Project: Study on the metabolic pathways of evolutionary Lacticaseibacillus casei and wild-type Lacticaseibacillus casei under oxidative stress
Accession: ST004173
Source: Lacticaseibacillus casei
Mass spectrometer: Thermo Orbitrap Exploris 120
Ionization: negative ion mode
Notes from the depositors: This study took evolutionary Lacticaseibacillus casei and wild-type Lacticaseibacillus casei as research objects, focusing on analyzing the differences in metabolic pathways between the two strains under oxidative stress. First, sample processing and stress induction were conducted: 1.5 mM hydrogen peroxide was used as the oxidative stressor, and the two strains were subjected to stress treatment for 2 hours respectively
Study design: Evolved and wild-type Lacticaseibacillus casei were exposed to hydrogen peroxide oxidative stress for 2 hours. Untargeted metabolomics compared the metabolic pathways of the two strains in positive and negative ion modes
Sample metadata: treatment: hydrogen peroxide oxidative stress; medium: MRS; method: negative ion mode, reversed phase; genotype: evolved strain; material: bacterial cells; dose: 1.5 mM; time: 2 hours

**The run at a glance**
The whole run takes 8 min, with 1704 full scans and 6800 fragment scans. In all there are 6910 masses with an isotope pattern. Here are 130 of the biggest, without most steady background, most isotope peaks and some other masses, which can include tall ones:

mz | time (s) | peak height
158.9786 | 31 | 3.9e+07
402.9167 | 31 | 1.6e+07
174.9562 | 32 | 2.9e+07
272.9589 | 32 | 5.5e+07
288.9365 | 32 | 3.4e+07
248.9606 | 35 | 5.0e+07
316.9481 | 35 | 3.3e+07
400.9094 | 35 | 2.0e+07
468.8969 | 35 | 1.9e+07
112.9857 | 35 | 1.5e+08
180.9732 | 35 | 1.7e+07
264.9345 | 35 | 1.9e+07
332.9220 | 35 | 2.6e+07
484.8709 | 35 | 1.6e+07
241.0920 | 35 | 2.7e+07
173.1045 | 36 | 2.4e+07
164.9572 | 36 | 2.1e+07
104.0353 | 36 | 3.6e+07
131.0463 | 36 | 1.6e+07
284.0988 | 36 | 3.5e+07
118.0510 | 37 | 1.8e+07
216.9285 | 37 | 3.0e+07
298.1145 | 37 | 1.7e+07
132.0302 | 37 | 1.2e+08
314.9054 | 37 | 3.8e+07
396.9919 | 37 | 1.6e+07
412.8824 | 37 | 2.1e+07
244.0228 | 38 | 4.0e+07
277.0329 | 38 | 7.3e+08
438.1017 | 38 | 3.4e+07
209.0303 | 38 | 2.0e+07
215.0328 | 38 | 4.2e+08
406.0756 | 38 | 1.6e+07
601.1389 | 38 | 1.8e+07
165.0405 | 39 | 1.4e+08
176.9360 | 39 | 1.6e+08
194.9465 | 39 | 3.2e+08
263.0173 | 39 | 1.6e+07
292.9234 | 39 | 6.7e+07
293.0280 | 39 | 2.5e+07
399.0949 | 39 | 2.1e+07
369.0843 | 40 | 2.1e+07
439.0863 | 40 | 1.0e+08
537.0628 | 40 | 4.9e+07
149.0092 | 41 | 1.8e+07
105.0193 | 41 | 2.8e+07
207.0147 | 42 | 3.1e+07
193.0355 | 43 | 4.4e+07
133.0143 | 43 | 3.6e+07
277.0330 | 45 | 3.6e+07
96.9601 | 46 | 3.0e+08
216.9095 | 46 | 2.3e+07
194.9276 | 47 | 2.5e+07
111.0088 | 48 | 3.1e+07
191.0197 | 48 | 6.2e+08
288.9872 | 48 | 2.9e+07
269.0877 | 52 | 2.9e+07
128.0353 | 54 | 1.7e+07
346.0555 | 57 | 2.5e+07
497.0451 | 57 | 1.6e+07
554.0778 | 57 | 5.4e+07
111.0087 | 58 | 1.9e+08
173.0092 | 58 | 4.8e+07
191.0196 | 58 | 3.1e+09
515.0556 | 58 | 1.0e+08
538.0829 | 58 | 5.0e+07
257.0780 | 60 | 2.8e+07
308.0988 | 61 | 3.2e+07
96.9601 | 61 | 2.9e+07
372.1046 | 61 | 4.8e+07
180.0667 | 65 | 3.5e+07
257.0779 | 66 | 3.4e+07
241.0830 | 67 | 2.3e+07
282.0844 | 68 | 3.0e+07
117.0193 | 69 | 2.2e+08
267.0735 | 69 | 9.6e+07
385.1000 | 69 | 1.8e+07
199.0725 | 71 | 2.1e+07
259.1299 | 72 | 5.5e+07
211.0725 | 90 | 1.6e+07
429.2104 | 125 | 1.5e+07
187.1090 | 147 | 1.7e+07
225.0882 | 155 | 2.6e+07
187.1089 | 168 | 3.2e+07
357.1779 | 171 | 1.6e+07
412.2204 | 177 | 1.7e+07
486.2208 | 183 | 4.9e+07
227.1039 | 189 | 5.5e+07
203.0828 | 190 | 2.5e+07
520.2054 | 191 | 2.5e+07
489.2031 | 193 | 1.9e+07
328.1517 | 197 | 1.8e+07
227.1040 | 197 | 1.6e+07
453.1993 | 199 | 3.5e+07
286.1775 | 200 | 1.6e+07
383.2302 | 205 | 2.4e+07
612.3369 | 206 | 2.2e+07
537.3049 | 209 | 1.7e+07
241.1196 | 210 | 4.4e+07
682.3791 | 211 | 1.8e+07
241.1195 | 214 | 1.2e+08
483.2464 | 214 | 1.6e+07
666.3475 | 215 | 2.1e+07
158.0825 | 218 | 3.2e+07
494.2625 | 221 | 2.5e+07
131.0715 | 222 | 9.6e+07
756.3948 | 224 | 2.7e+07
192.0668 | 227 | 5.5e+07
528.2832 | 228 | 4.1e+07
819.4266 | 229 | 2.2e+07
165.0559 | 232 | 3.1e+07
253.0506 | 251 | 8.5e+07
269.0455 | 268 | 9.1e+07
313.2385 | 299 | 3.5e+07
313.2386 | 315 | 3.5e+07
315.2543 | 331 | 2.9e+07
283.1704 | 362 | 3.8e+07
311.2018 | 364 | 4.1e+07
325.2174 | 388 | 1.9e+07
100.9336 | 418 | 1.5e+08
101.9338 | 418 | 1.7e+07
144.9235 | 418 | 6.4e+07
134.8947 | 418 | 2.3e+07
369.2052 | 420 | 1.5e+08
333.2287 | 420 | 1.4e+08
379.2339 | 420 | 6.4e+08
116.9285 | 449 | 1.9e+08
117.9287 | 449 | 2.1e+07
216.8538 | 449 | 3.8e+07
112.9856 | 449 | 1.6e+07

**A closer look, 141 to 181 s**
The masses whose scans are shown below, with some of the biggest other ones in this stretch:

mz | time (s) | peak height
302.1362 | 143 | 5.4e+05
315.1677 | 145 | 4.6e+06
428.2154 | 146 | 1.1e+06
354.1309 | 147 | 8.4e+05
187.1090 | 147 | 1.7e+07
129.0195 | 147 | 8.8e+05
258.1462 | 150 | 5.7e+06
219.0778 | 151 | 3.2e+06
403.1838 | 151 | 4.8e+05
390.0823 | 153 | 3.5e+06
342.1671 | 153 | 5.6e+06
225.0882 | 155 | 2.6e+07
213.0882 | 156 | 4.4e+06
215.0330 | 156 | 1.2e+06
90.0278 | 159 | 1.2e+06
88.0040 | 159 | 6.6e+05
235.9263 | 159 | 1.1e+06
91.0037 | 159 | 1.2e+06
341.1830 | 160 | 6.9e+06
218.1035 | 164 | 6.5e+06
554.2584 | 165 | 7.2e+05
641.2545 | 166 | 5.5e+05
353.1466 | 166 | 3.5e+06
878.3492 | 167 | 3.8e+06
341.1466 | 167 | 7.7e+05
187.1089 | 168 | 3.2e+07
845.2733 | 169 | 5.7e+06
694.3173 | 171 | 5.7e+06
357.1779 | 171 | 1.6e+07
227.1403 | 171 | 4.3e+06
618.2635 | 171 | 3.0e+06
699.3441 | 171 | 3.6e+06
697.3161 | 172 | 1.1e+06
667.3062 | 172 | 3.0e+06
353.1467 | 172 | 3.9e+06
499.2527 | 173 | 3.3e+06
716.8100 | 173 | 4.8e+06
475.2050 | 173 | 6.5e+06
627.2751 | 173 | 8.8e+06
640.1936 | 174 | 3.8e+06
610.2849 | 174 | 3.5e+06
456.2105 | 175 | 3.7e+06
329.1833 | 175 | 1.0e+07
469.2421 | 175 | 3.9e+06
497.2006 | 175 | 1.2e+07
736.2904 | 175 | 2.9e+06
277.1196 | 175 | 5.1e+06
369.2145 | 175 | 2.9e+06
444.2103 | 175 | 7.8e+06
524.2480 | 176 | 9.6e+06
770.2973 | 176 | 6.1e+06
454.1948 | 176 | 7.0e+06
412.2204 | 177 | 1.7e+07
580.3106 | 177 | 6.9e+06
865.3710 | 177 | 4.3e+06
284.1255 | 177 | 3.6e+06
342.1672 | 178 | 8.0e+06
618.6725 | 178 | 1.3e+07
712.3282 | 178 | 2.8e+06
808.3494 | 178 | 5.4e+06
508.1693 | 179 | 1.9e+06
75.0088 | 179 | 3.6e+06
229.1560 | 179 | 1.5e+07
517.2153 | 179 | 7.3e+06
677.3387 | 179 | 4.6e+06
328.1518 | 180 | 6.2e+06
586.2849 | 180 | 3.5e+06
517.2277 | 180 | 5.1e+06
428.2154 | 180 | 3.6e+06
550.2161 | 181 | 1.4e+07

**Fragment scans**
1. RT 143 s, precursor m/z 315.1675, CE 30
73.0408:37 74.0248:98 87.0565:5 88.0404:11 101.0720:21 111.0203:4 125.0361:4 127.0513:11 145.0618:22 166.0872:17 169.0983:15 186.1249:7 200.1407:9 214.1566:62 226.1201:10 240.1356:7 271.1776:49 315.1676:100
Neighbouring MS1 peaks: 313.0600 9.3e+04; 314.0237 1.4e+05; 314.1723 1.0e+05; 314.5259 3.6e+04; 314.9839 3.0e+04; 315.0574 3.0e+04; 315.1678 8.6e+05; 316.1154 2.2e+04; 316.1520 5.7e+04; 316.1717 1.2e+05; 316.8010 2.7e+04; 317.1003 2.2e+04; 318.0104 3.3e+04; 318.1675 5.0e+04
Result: C13H23N4O5-; most likely C13H24N4O5 as [M-H]-. No structure assigned. Confidence 1.00. Likely class: Polypeptides.
Annotated peaks:
m/z 73.0408 C2H5N2O-
m/z 74.0248 C2H4NO2-
m/z 87.0565 C3H7N2O-
m/z 88.0404 C3H6NO2-
m/z 101.0720 C4H9N2O-
m/z 111.0203 C4H3N2O2-
m/z 127.0513 C5H7N2O2- (C8H16N2O3 lost)
m/z 145.0618 C5H9N2O3- (C8H14N2O2 lost)
m/z 166.0872 C9H12NO2- (C4H11N3O3 lost)
m/z 169.0983 C8H13N2O2- (C5H10N2O3 lost)
m/z 186.1249 C8H16N3O2- (C5H7NO3 lost)
m/z 200.1407 C9H18N3O2- (C4H5NO3 lost)
m/z 214.1566 C10H20N3O2- (C3H3NO3 lost)
m/z 226.1201 C10H16N3O3- (C3H7NO2 lost)
m/z 240.1356 C11H18N3O3- (C2H5NO2 lost)
m/z 271.1776 C12H23N4O3- (CO2 lost)
m/z 315.1676 C13H23N4O5- (precursor)

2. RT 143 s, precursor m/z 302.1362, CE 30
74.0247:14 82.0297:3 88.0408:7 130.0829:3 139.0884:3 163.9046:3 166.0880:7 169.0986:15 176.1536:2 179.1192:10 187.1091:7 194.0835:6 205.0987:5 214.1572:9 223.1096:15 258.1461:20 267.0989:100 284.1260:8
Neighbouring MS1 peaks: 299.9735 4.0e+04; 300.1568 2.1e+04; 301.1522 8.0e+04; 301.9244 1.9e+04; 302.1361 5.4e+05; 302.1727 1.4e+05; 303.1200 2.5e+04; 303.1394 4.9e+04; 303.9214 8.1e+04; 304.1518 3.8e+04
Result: C12H20N3O6-; most likely C12H21N3O6 as [M-H]-. No structure assigned. Confidence 0.97.
Annotated peaks:
m/z 74.0247 C2H4NO2-
m/z 88.0408 C3H6NO2-
m/z 166.0880 C9H12NO2- (C3H8N2O4 lost)
m/z 169.0986 C8H13N2O2- (C4H7NO4 lost)
m/z 179.1192 C10H15N2O- (C2H5NO5 lost)
m/z 187.1091 C8H15N2O3- (C4H5NO3 lost)
m/z 205.0987 C11H13N2O2-
m/z 223.1096 C11H15N2O3- (CH5NO3 lost)
m/z 258.1461 C11H20N3O4- (CO2 lost)
m/z 267.0989 C12H15N2O5- (H2O + NH3 lost)
m/z 284.1260 C12H18N3O5- (H2O lost)

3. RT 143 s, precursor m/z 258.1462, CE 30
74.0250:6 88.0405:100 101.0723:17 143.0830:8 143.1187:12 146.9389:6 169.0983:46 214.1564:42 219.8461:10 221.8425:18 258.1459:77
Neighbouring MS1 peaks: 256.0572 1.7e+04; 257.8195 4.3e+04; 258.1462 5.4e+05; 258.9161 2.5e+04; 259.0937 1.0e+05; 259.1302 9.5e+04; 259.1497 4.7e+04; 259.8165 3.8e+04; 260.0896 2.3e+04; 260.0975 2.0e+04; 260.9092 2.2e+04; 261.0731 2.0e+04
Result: Composition C11H20N3O4-; not identified further. Confidence 1.00.
Annotated peaks:
m/z 74.0250 C2H4NO2- (C9H16N2O2 lost)
m/z 88.0405 C3H6NO2- (C8H14N2O2 lost)
m/z 101.0723 C4H9N2O- (C7H11NO3 lost)
m/z 143.0830 C6H11N2O2- (C5H9NO2 lost)
m/z 143.1187 C7H15N2O- (C4H5NO3 lost)
m/z 169.0983 C8H13N2O2- (C3H7NO2 lost)
m/z 214.1564 C10H20N3O2- (CO2 lost)
m/z 258.1459 C11H20N3O4- (precursor)

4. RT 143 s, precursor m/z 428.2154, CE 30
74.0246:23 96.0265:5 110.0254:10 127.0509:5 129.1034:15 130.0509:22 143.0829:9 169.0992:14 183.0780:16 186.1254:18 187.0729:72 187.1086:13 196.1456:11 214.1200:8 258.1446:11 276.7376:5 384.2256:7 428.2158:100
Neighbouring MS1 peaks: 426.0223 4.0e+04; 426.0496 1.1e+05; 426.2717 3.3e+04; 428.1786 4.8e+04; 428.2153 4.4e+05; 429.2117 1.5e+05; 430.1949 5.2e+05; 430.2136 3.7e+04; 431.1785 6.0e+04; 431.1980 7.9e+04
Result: C18H30N5O7-; most likely C18H31N5O7 as [M-H]-. No structure assigned. Confidence 0.97. Likely class: Polypeptides.
Annotated peaks:
m/z 74.0246 C2H4NO2-
m/z 110.0254 C5H4NO2-
m/z 127.0509 C5H7N2O2-
m/z 129.1034 C6H13N2O-
m/z 130.0509 C5H8NO3-
m/z 143.0829 C6H11N2O2-
m/z 169.0992 C8H13N2O2-
m/z 183.0780 C8H11N2O3-
m/z 186.1254 C8H16N3O2-
m/z 187.0729 C7H11N2O4-
m/z 187.1086 C8H15N2O3-
m/z 196.1456 C10H18N3O-
m/z 214.1200 C9H16N3O3-
m/z 384.2256 C17H30N5O5- (CO2 lost)
m/z 428.2158 C18H30N5O7- (precursor)

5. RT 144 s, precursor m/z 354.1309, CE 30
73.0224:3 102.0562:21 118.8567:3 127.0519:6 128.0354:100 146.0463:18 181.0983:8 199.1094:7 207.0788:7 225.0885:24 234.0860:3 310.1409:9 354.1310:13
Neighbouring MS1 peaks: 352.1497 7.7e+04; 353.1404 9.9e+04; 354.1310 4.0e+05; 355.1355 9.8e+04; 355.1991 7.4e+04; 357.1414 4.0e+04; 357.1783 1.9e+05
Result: Composition C15H20N3O7-; not identified further. Confidence 1.00.
Annotated peaks:
m/z 102.0562 C4H8NO2-
m/z 127.0519 C5H7N2O2-
m/z 128.0354 C5H6NO3-
m/z 146.0463 C5H8NO4-
m/z 181.0983 C9H13N2O2- (C6H7NO5 lost)
m/z 199.1094 C9H15N2O3- (C6H5NO4 lost)
m/z 225.0885 C10H13N2O4- (C5H7NO3 lost)
m/z 310.1409 C14H20N3O5- (CO2 lost)
m/z 354.1310 C15H20N3O7- (precursor)

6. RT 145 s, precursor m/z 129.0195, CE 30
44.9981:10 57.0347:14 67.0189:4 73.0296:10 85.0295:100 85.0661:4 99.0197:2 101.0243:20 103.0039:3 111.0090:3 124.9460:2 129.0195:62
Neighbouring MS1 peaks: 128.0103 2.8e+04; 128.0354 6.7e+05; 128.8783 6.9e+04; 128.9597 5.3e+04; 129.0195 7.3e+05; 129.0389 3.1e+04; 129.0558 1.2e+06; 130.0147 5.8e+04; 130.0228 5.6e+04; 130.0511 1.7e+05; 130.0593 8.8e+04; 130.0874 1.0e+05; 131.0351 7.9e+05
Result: C5H5O4-; most likely C5H6O4 as [M-H]-. No structure assigned. Confidence 0.96.
Annotated peaks:
m/z 44.9981 CHO2- (C4H4O2 lost)
m/z 57.0347 C3H5O- (C2O3 lost)
m/z 73.0296 C3H5O2- (C2O2 lost)
m/z 85.0295 C4H5O2- (CO2 lost)
m/z 101.0243 C4H5O3- (CO lost)
m/z 129.0195 C5H5O4- (precursor)
Candidates for C5H6O4 [M-H]-, with the chance of each:
Citraconic acid, CC(=CC(=O)O)C(=O)O (16%)
2-methyl-3,4-dioxobutanoic acid, CC(C(=O)O)C(=O)C=O (7%)
O=C1CCC(C(=O)O)O1 (4%)
2,5-dioxopentanoic acid, O=CCCC(=O)C(=O)O (4%)
something else (69%)

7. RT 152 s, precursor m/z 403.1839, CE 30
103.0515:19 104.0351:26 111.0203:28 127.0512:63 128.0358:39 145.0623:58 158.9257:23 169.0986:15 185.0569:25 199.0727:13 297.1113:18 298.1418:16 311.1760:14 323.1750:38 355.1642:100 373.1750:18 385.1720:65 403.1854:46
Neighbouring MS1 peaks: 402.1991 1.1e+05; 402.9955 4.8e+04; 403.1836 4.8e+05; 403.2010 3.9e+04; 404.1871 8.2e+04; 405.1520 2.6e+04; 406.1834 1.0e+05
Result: Composition C16H27N4O8-; not identified further. Confidence 1.00.
Annotated peaks:
m/z 103.0515 C3H7N2O2-
m/z 104.0351 C3H6NO3-
m/z 111.0203 C4H3N2O2-
m/z 127.0512 C5H7N2O2-
m/z 128.0358 C5H6NO3-
m/z 145.0623 C5H9N2O3-
m/z 169.0986 C8H13N2O2-
m/z 185.0569 C7H9N2O4-
m/z 199.0727 C8H11N2O4-
m/z 298.1418 C13H20N3O5- (C3H7NO3 lost)
m/z 385.1720 C16H25N4O7- (H2O lost)
m/z 403.1854 C16H27N4O8- (precursor)

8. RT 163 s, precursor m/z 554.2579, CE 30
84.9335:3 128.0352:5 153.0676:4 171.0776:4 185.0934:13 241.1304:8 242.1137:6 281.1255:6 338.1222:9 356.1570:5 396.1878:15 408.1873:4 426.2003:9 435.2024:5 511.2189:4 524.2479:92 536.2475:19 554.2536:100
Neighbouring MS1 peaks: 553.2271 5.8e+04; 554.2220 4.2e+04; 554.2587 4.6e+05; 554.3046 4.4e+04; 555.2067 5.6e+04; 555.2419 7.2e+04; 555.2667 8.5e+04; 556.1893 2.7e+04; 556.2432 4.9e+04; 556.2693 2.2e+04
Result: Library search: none. No confident formula. Mass differences fit H2O to 536.2475, CH2O to 524.2479. Low-mass fragments fit 128.0352 C5H6NO3-.

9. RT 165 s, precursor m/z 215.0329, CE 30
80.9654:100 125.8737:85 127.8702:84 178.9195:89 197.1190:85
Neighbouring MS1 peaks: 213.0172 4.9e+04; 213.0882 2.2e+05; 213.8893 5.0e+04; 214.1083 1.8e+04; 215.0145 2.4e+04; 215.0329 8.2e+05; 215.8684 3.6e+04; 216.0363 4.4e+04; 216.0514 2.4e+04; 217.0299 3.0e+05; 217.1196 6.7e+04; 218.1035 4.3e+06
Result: Likely inorganic or metal-containing ion. Confidence 0.80.

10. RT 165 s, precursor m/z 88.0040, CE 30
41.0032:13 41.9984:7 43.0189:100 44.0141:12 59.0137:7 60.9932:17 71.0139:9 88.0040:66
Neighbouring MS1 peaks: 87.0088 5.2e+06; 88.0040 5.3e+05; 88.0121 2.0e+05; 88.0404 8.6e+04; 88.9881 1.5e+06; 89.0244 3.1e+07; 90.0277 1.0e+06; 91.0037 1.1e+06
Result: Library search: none. No confident formula. Mass differences fit HCN to 60.9932, CO2 to 44.0141. Low-mass fragments fit 41.0032 C2HO-.

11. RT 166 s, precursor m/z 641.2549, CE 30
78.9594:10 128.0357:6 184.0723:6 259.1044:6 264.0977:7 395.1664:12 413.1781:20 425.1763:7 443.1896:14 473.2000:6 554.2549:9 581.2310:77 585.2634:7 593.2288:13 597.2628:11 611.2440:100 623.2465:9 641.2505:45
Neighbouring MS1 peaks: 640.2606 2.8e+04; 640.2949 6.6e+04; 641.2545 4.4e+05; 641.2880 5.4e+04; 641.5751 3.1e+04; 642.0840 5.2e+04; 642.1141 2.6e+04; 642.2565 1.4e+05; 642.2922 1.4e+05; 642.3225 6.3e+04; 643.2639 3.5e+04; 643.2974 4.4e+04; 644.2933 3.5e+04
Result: Best ion formula, uncertain: C25H37N8O12-. Confidence 0.65.
Annotated peaks:
m/z 128.0357 C5H6NO3-
m/z 184.0723 C7H10N3O3-
m/z 395.1664 C15H27N2O10-
m/z 473.2000 C18H29N6O9- (C7H8N2O3 lost)
m/z 581.2310 C23H33N8O10- (C2H4O2 lost)
m/z 585.2634 C23H37N8O10- (C2O2 lost)
m/z 597.2628 C24H37N8O10- (CO2 lost)
m/z 611.2440 C24H35N8O11- (CH2O lost)
m/z 641.2505 C25H37N8O12- (precursor)

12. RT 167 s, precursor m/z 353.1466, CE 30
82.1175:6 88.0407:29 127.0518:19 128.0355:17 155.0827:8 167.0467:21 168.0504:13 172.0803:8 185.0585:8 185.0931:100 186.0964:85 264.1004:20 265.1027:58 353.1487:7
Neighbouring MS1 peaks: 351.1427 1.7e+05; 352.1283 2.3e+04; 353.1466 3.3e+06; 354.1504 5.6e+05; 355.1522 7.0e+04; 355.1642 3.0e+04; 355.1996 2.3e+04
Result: Composition C15H21N4O6-; not identified further. Confidence 0.97. Likely class: Polypeptides. This scan alone may not settle the call.
Annotated peaks:
m/z 88.0407 C3H6NO2-
m/z 127.0518 C5H7N2O2-
m/z 128.0355 C5H6NO3-
m/z 155.0827 C7H11N2O2- (C8H10N2O4 lost)
m/z 167.0467 C7H7N2O3- (C8H14N2O3 lost)
m/z 185.0931 C8H13N2O3- (C7H8N2O3 lost)
m/z 353.1487 C15H21N4O6- (precursor)

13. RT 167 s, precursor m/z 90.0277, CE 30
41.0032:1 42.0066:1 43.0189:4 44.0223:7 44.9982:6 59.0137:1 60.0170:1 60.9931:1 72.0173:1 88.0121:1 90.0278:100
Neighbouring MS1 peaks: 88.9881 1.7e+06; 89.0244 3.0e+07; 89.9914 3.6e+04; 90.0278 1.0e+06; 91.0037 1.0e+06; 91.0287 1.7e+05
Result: Composition C3H5O3-; not identified further. What was isolated is the M+1 isotope of that ion. Confidence 0.96.

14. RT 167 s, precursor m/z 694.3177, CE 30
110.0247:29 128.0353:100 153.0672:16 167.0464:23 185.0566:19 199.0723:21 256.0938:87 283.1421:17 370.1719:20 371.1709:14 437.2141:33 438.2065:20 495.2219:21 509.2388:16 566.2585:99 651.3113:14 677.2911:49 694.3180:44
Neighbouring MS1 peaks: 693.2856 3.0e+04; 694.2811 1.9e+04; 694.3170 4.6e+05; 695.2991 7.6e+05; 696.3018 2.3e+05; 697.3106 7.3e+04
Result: Best ion formula, uncertain: C29H44N9O11-. Confidence 0.79.
Annotated peaks:
m/z 110.0247 C5H4NO2-
m/z 128.0353 C5H6NO3-
m/z 153.0672 C7H9N2O2-
m/z 167.0464 C7H7N2O3-
m/z 185.0566 C7H9N2O4-
m/z 199.0723 C8H11N2O4-
m/z 256.0938 C10H14N3O5-
m/z 370.1719 C14H28NO10-
m/z 371.1709 C18H27O8-
m/z 437.2141 C18H33N2O10-
m/z 438.2065 C13H28N9O8-
m/z 495.2219 C21H31N6O8- (C8H13N3O3 lost)
m/z 566.2585 C24H36N7O9- (C5H8N2O2 lost)
m/z 651.3113 C28H43N8O10- (HNCO lost)
m/z 677.2911 C29H41N8O11- (NH3 lost)
m/z 694.3180 C29H44N9O11- (precursor)

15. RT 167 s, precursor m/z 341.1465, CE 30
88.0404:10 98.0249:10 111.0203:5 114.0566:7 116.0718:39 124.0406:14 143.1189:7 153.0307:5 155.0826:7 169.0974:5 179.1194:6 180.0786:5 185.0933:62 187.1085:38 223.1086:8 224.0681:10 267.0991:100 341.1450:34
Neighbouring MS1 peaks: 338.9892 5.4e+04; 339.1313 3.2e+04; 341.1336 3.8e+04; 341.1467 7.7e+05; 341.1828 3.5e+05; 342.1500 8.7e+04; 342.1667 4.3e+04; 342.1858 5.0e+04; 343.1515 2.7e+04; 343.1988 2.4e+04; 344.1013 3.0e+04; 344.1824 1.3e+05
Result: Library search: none. Tentative formulas, best first: C14H21N4O6-, score 0.50. Low-mass fragments fit 155.0826 C7H11N2O2-, 153.0307 C6H5N2O3-, 143.1189 C7H15N2O-, 124.0406 C6H6NO2-, 116.0718 C5H10NO2-, 98.0249 C4H4NO2-, 88.0404 C3H6NO2-.

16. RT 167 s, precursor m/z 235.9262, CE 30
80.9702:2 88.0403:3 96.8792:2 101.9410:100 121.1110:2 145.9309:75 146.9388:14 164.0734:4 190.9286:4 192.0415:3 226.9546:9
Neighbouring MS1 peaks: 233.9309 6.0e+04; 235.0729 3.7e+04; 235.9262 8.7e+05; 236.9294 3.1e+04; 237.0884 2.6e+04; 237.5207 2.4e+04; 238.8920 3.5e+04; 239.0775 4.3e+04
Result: Likely inorganic or metal-containing ion. Confidence 0.80.

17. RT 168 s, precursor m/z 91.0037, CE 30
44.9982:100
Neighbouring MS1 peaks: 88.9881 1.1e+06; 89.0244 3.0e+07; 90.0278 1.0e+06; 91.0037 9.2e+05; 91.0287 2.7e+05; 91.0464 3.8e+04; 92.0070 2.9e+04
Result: Composition C2H3O4-; not identified further. This scan alone may not settle the call. Confidence 0.93.
Annotated peaks:
m/z 44.9982 CHO2- (CH2O2 lost)

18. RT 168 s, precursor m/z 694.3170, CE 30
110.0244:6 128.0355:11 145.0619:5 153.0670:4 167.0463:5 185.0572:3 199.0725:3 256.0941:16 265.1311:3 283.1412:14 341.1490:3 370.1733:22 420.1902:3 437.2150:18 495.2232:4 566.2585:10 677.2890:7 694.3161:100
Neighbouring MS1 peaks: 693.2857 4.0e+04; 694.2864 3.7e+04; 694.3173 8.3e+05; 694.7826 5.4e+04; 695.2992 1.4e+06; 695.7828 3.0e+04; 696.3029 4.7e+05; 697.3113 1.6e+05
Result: Best ion formula, uncertain: C29H44N9O11-. Confidence 0.79.
Annotated peaks:
m/z 110.0244 C5H4NO2-
m/z 128.0355 C5H6NO3-
m/z 145.0619 C5H9N2O3-
m/z 153.0670 C7H9N2O2-
m/z 167.0463 C7H7N2O3-
m/z 185.0572 C7H9N2O4-
m/z 199.0725 C8H11N2O4-
m/z 256.0941 C10H14N3O5-
m/z 265.1311 C12H17N4O3-
m/z 283.1412 C12H19N4O4-
m/z 341.1490 C15H17N8O2-
m/z 370.1733 C15H24N5O6-
m/z 566.2585 C24H36N7O9- (C5H8N2O2 lost)
m/z 677.2890 C29H41N8O11- (NH3 lost)
m/z 694.3161 C29H44N9O11- (precursor)

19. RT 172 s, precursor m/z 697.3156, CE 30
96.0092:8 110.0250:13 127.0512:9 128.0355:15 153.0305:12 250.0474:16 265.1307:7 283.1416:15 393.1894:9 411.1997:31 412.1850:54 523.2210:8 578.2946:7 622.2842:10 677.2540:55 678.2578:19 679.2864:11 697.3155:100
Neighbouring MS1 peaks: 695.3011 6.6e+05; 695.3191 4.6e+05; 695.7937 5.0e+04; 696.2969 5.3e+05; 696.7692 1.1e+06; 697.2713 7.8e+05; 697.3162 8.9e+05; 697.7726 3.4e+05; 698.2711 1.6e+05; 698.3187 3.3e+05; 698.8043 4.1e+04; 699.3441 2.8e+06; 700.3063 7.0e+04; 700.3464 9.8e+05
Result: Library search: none. No confident formula. Low-mass fragments fit 153.0305 C6H5N2O3-, 128.0355 C5H6NO3-, 127.0512 C5H7N2O2-, 110.0250 C5H4NO2-, 96.0092 C4H2NO2-. The spectrum may be mixed.

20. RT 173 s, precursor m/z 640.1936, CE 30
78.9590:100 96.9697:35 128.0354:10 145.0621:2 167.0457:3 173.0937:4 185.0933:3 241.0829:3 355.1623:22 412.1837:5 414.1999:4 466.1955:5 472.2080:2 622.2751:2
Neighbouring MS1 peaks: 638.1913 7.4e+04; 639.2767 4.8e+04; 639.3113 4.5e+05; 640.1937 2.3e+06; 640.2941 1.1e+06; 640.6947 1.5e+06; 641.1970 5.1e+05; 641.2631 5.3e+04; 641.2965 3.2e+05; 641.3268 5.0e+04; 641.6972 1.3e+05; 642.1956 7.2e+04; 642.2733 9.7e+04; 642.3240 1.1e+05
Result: Likely multiply charged ion. This ion alone may not settle the call. Confidence 0.90. The spectrum may be mixed.

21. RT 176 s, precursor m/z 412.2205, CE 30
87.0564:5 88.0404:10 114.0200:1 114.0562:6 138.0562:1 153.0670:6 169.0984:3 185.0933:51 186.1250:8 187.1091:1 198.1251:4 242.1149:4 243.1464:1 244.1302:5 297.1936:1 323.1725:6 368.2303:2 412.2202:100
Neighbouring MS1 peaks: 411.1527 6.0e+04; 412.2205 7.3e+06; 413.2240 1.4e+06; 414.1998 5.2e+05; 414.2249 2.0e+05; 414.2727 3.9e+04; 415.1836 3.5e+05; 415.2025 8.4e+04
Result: Likely CC(N)C(=O)NC(C(=O)NCC(=O)N1CCCC1C(=O)NC(C)C(=O)O)C(C)C or a close isomer (C18H31N5O6, [M-H]-). Confidence 0.74. Likely class: Polypeptides.
Annotated peaks:
m/z 87.0564 C3H7N2O-
m/z 88.0404 C3H6NO2-
m/z 114.0562 C5H8NO2-
m/z 153.0670 C7H9N2O2-
m/z 169.0984 C8H13N2O2-
m/z 185.0933 C8H13N2O3-
m/z 186.1250 C8H16N3O2-
m/z 198.1251 C9H16N3O2-
m/z 242.1149 C10H16N3O4- (C8H14N2O2 lost)
m/z 244.1302 C10H18N3O4- (C8H12N2O2 lost)
m/z 323.1725 C15H23N4O4- (C3H7NO2 lost)
m/z 412.2202 C18H30N5O6- (precursor)

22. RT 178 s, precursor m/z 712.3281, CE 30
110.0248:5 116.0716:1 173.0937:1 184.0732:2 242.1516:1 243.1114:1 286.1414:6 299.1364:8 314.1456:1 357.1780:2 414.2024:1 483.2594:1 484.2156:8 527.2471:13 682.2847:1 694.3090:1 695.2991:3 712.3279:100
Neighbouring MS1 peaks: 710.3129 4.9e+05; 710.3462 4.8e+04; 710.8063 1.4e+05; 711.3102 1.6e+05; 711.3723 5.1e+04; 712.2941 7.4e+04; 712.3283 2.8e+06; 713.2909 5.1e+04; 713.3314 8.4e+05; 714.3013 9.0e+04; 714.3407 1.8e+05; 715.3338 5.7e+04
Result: C29H46N9O12-; most likely C29H47N9O12 as [M-H]-. No structure assigned. Confidence 0.76.
Annotated peaks:
m/z 110.0248 C5H4NO2-
m/z 116.0716 C5H10NO2-
m/z 173.0937 C7H13N2O3-
m/z 184.0732 C7H10N3O3-
m/z 242.1516 C11H20N3O3-
m/z 243.1114 C10H11N8-
m/z 299.1364 C12H19N4O5-
m/z 314.1456 C11H24NO9-
m/z 357.1780 C15H25N4O6-
m/z 527.2471 C22H35N6O9- (C7H11N3O3 lost)
m/z 695.2991 C29H43N8O12- (NH3 lost)
m/z 712.3279 C29H46N9O12- (precursor)

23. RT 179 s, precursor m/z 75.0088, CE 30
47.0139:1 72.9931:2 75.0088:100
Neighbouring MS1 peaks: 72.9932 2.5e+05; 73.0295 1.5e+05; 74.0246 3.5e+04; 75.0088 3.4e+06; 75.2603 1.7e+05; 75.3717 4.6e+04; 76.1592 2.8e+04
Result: Composition C2H3O3-; not identified further. May be an in-source fragment.

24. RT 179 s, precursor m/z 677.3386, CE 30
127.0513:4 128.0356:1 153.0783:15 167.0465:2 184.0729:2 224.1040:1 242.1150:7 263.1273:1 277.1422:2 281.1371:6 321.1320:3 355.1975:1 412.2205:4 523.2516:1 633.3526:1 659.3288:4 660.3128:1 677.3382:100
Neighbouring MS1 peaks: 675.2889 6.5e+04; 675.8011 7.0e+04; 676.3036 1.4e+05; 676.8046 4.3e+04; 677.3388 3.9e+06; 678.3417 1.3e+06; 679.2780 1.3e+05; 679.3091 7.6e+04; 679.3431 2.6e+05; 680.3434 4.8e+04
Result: [M-H]- of C29H46N10O9; a weak lead is CC(C)CC(NC(=O)CNC(=O)C(CCC(N)=O)NC(=O)C(N)Cc1cnc[nH]1)C(=O)N1CCCC1C(=O)NC(CCC(N)=O)C(=O)O or something close to it. Confidence 0.51. Likely class: Polypeptides.
Annotated peaks:
m/z 127.0513 C5H7N2O2-
m/z 128.0356 C5H6NO3-
m/z 153.0783 C6H9N4O-
m/z 167.0465 C7H7N2O3-
m/z 184.0729 C7H10N3O3-
m/z 224.1040 C10H14N3O3-
m/z 242.1150 C10H16N3O4-
m/z 277.1422 C12H17N6O2-
m/z 281.1371 C11H17N6O3-
m/z 321.1320 C13H17N6O4-
m/z 355.1975 C15H31O9-
m/z 523.2516 C23H35N6O8- (C6H10N4O lost)
m/z 659.3288 C29H43N10O8- (H2O lost)
m/z 660.3128 C29H42N9O9- (NH3 lost)
m/z 677.3382 C29H45N10O9- (precursor)
Candidates for C29H46N10O9 [M-H]-, with the chance of each:
CC(C)CC(NC(=O)CNC(=O)C(CCC(N)=O)NC(=O)C(N)Cc1cnc[nH]1)C(=O)N1CCCC1C(=O)NC(CCC(N)=O)C(=O)O (32%)
CCC(C)C(NC(=O)CNC(=O)C(CCC(N)=O)NC(=O)C(N)Cc1cnc[nH]1)C(=O)N1CCCC1C(=O)NC(CCC(N)=O)C(=O)O (in silico) (5%)
something else (63%)

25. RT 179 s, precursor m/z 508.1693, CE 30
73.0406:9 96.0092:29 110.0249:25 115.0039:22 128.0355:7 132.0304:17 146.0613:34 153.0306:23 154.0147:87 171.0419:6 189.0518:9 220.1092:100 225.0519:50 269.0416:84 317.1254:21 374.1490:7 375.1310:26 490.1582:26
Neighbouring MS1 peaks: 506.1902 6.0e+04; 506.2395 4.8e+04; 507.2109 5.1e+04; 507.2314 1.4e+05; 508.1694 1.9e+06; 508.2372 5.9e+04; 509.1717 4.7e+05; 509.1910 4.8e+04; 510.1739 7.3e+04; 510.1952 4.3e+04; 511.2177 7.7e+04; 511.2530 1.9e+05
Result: Likely NCC(=O)NC(Cc1ccccc1)C(=O)NC(CC(=O)O)C(=O)NCC(=O)NC(CC(=O)O)C(=O)O or a close isomer (C21H27N5O10, [M-H]-). Confidence 0.71. Likely class: Polypeptides.
Annotated peaks:
m/z 73.0406 C2H5N2O-
m/z 96.0092 C4H2NO2-
m/z 110.0249 C5H4NO2-
m/z 115.0039 C4H3O4-
m/z 128.0355 C5H6NO3-
m/z 132.0304 C4H6NO4-
m/z 146.0613 C9H8NO-
m/z 153.0306 C6H5N2O3-
m/z 154.0147 C6H4NO4-
m/z 171.0419 C6H7N2O4-
m/z 189.0518 C6H9N2O5-
m/z 220.1092 C11H14N3O2-
m/z 225.0519 C9H9N2O5-
m/z 269.0416 C10H9N2O7-
m/z 317.1254 C15H17N4O4- (C6H9NO6 lost)
m/z 375.1310 C17H19N4O6- (C4H7NO4 lost)
m/z 490.1582 C21H24N5O9- (H2O lost)

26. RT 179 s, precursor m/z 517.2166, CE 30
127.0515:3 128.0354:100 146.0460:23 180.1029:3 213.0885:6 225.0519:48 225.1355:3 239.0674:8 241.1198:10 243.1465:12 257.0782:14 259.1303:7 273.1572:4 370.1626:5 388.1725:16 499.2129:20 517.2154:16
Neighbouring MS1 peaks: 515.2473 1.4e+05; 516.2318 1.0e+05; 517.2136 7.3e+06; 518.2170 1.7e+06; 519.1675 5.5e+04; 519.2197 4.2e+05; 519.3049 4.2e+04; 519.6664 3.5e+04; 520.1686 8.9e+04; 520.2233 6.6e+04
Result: Best ion formula, uncertain: C21H33N4O11-. Confidence 0.61.
Annotated peaks:
m/z 128.0354 C5H6NO3-
m/z 146.0460 C5H8NO4-
m/z 213.0885 C9H13N2O4-
m/z 225.0519 C9H9N2O5-
m/z 239.0674 C10H11N2O5-
m/z 241.1198 C11H17N2O4-
m/z 243.1465 C10H19N4O3-
m/z 257.0782 C10H13N2O6-
m/z 259.1303 C11H19N2O5-
m/z 273.1572 C11H21N4O4-
m/z 370.1626 C16H24N3O7- (C5H9NO4 lost)
m/z 388.1725 C16H26N3O8- (C5H7NO3 lost)
m/z 517.2154 C21H33N4O11- (precursor)

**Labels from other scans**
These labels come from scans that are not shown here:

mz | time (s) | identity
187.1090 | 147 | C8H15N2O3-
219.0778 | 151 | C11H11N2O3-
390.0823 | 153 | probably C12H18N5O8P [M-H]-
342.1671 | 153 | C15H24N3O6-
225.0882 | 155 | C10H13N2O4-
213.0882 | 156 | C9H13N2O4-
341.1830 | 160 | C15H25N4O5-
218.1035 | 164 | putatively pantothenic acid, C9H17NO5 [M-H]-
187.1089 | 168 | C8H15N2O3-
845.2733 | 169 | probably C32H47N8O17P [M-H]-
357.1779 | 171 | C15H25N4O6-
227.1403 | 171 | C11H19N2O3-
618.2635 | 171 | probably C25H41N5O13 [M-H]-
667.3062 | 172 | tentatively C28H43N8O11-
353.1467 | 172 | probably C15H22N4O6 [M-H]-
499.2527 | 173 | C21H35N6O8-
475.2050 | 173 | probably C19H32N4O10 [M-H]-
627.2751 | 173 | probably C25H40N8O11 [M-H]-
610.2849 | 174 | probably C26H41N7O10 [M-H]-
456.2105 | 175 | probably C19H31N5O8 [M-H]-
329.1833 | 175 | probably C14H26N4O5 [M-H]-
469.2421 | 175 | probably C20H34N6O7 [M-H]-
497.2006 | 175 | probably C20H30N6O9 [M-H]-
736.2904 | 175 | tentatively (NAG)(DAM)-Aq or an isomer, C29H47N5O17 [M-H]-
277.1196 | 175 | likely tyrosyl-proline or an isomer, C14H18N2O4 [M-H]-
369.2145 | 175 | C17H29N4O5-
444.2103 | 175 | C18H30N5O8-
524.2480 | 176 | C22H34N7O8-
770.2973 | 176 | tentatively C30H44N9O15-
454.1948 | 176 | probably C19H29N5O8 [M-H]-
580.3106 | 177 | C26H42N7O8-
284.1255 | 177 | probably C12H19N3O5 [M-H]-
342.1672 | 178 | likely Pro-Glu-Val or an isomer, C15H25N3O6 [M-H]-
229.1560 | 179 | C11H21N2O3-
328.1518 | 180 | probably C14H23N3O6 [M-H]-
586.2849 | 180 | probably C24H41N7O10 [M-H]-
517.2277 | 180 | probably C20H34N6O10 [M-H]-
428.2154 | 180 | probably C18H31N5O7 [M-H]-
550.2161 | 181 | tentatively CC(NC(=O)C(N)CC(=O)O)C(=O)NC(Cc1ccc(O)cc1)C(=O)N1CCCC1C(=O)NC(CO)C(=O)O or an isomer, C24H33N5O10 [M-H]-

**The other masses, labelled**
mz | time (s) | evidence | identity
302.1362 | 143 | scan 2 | probably C12H21N3O6 [M-H]-
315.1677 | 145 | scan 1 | probably C13H24N4O5 [M-H]-
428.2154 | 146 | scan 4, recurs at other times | probably C18H31N5O7 [M-H]- (perhaps background, or a peak's tail)
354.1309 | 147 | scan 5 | C15H20N3O7-
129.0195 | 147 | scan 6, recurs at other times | probably C5H6O4 [M-H]- (perhaps background, or a peak's tail)
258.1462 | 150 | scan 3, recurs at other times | C11H20N3O4- (perhaps background, or a peak's tail)
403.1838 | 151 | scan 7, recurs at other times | C16H27N4O8- (perhaps background, or a peak's tail)
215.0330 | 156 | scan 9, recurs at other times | probably an inorganic or metal-containing ion (perhaps background, or a peak's tail)
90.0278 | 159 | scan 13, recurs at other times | perhaps an isotope peak of C3H5O3- (perhaps background, or a peak's tail)
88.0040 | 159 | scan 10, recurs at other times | not assigned (perhaps background, or a peak's tail)
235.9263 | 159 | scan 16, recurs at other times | probably an inorganic or metal-containing ion (perhaps background, or a peak's tail)
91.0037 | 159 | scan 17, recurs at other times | probably C2H3O4- (perhaps background, or a peak's tail)
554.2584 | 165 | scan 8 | not assigned
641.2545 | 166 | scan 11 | tentatively C25H37N8O12-
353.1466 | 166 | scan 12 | probably C15H21N4O6-
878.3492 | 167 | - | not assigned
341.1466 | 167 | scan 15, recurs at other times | not assigned (perhaps background, or a peak's tail)
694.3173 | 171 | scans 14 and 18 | tentatively C29H44N9O11-
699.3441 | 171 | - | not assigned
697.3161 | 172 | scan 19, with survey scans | probably an isotope peak of 694.3173
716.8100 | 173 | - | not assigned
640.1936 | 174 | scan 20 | probably a multiply charged ion
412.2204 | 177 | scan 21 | likely CC(N)C(=O)NC(C(=O)NCC(=O)N1CCCC1C(=O)NC(C)C(=O)O)C(C)C or an isomer, C18H31N5O6 [M-H]-
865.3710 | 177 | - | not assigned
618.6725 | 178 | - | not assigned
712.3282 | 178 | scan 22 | probably C29H47N9O12 [M-H]-
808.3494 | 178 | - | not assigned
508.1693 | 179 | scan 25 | likely NCC(=O)NC(Cc1ccccc1)C(=O)NC(CC(=O)O)C(=O)NCC(=O)NC(CC(=O)O)C(=O)O or an isomer, C21H27N5O10 [M-H]-
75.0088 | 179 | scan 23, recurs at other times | probably C2H3O3- (perhaps background, or a peak's tail)
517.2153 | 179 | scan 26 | tentatively C21H33N4O11-
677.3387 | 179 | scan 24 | tentatively CC(C)CC(NC(=O)CNC(=O)C(CCC(N)=O)NC(=O)C(N)Cc1cnc[nH]1)C(=O)N1CCCC1C(=O)NC(CCC(N)=O)C(=O)O or an isomer, C29H46N10O9 [M-H]-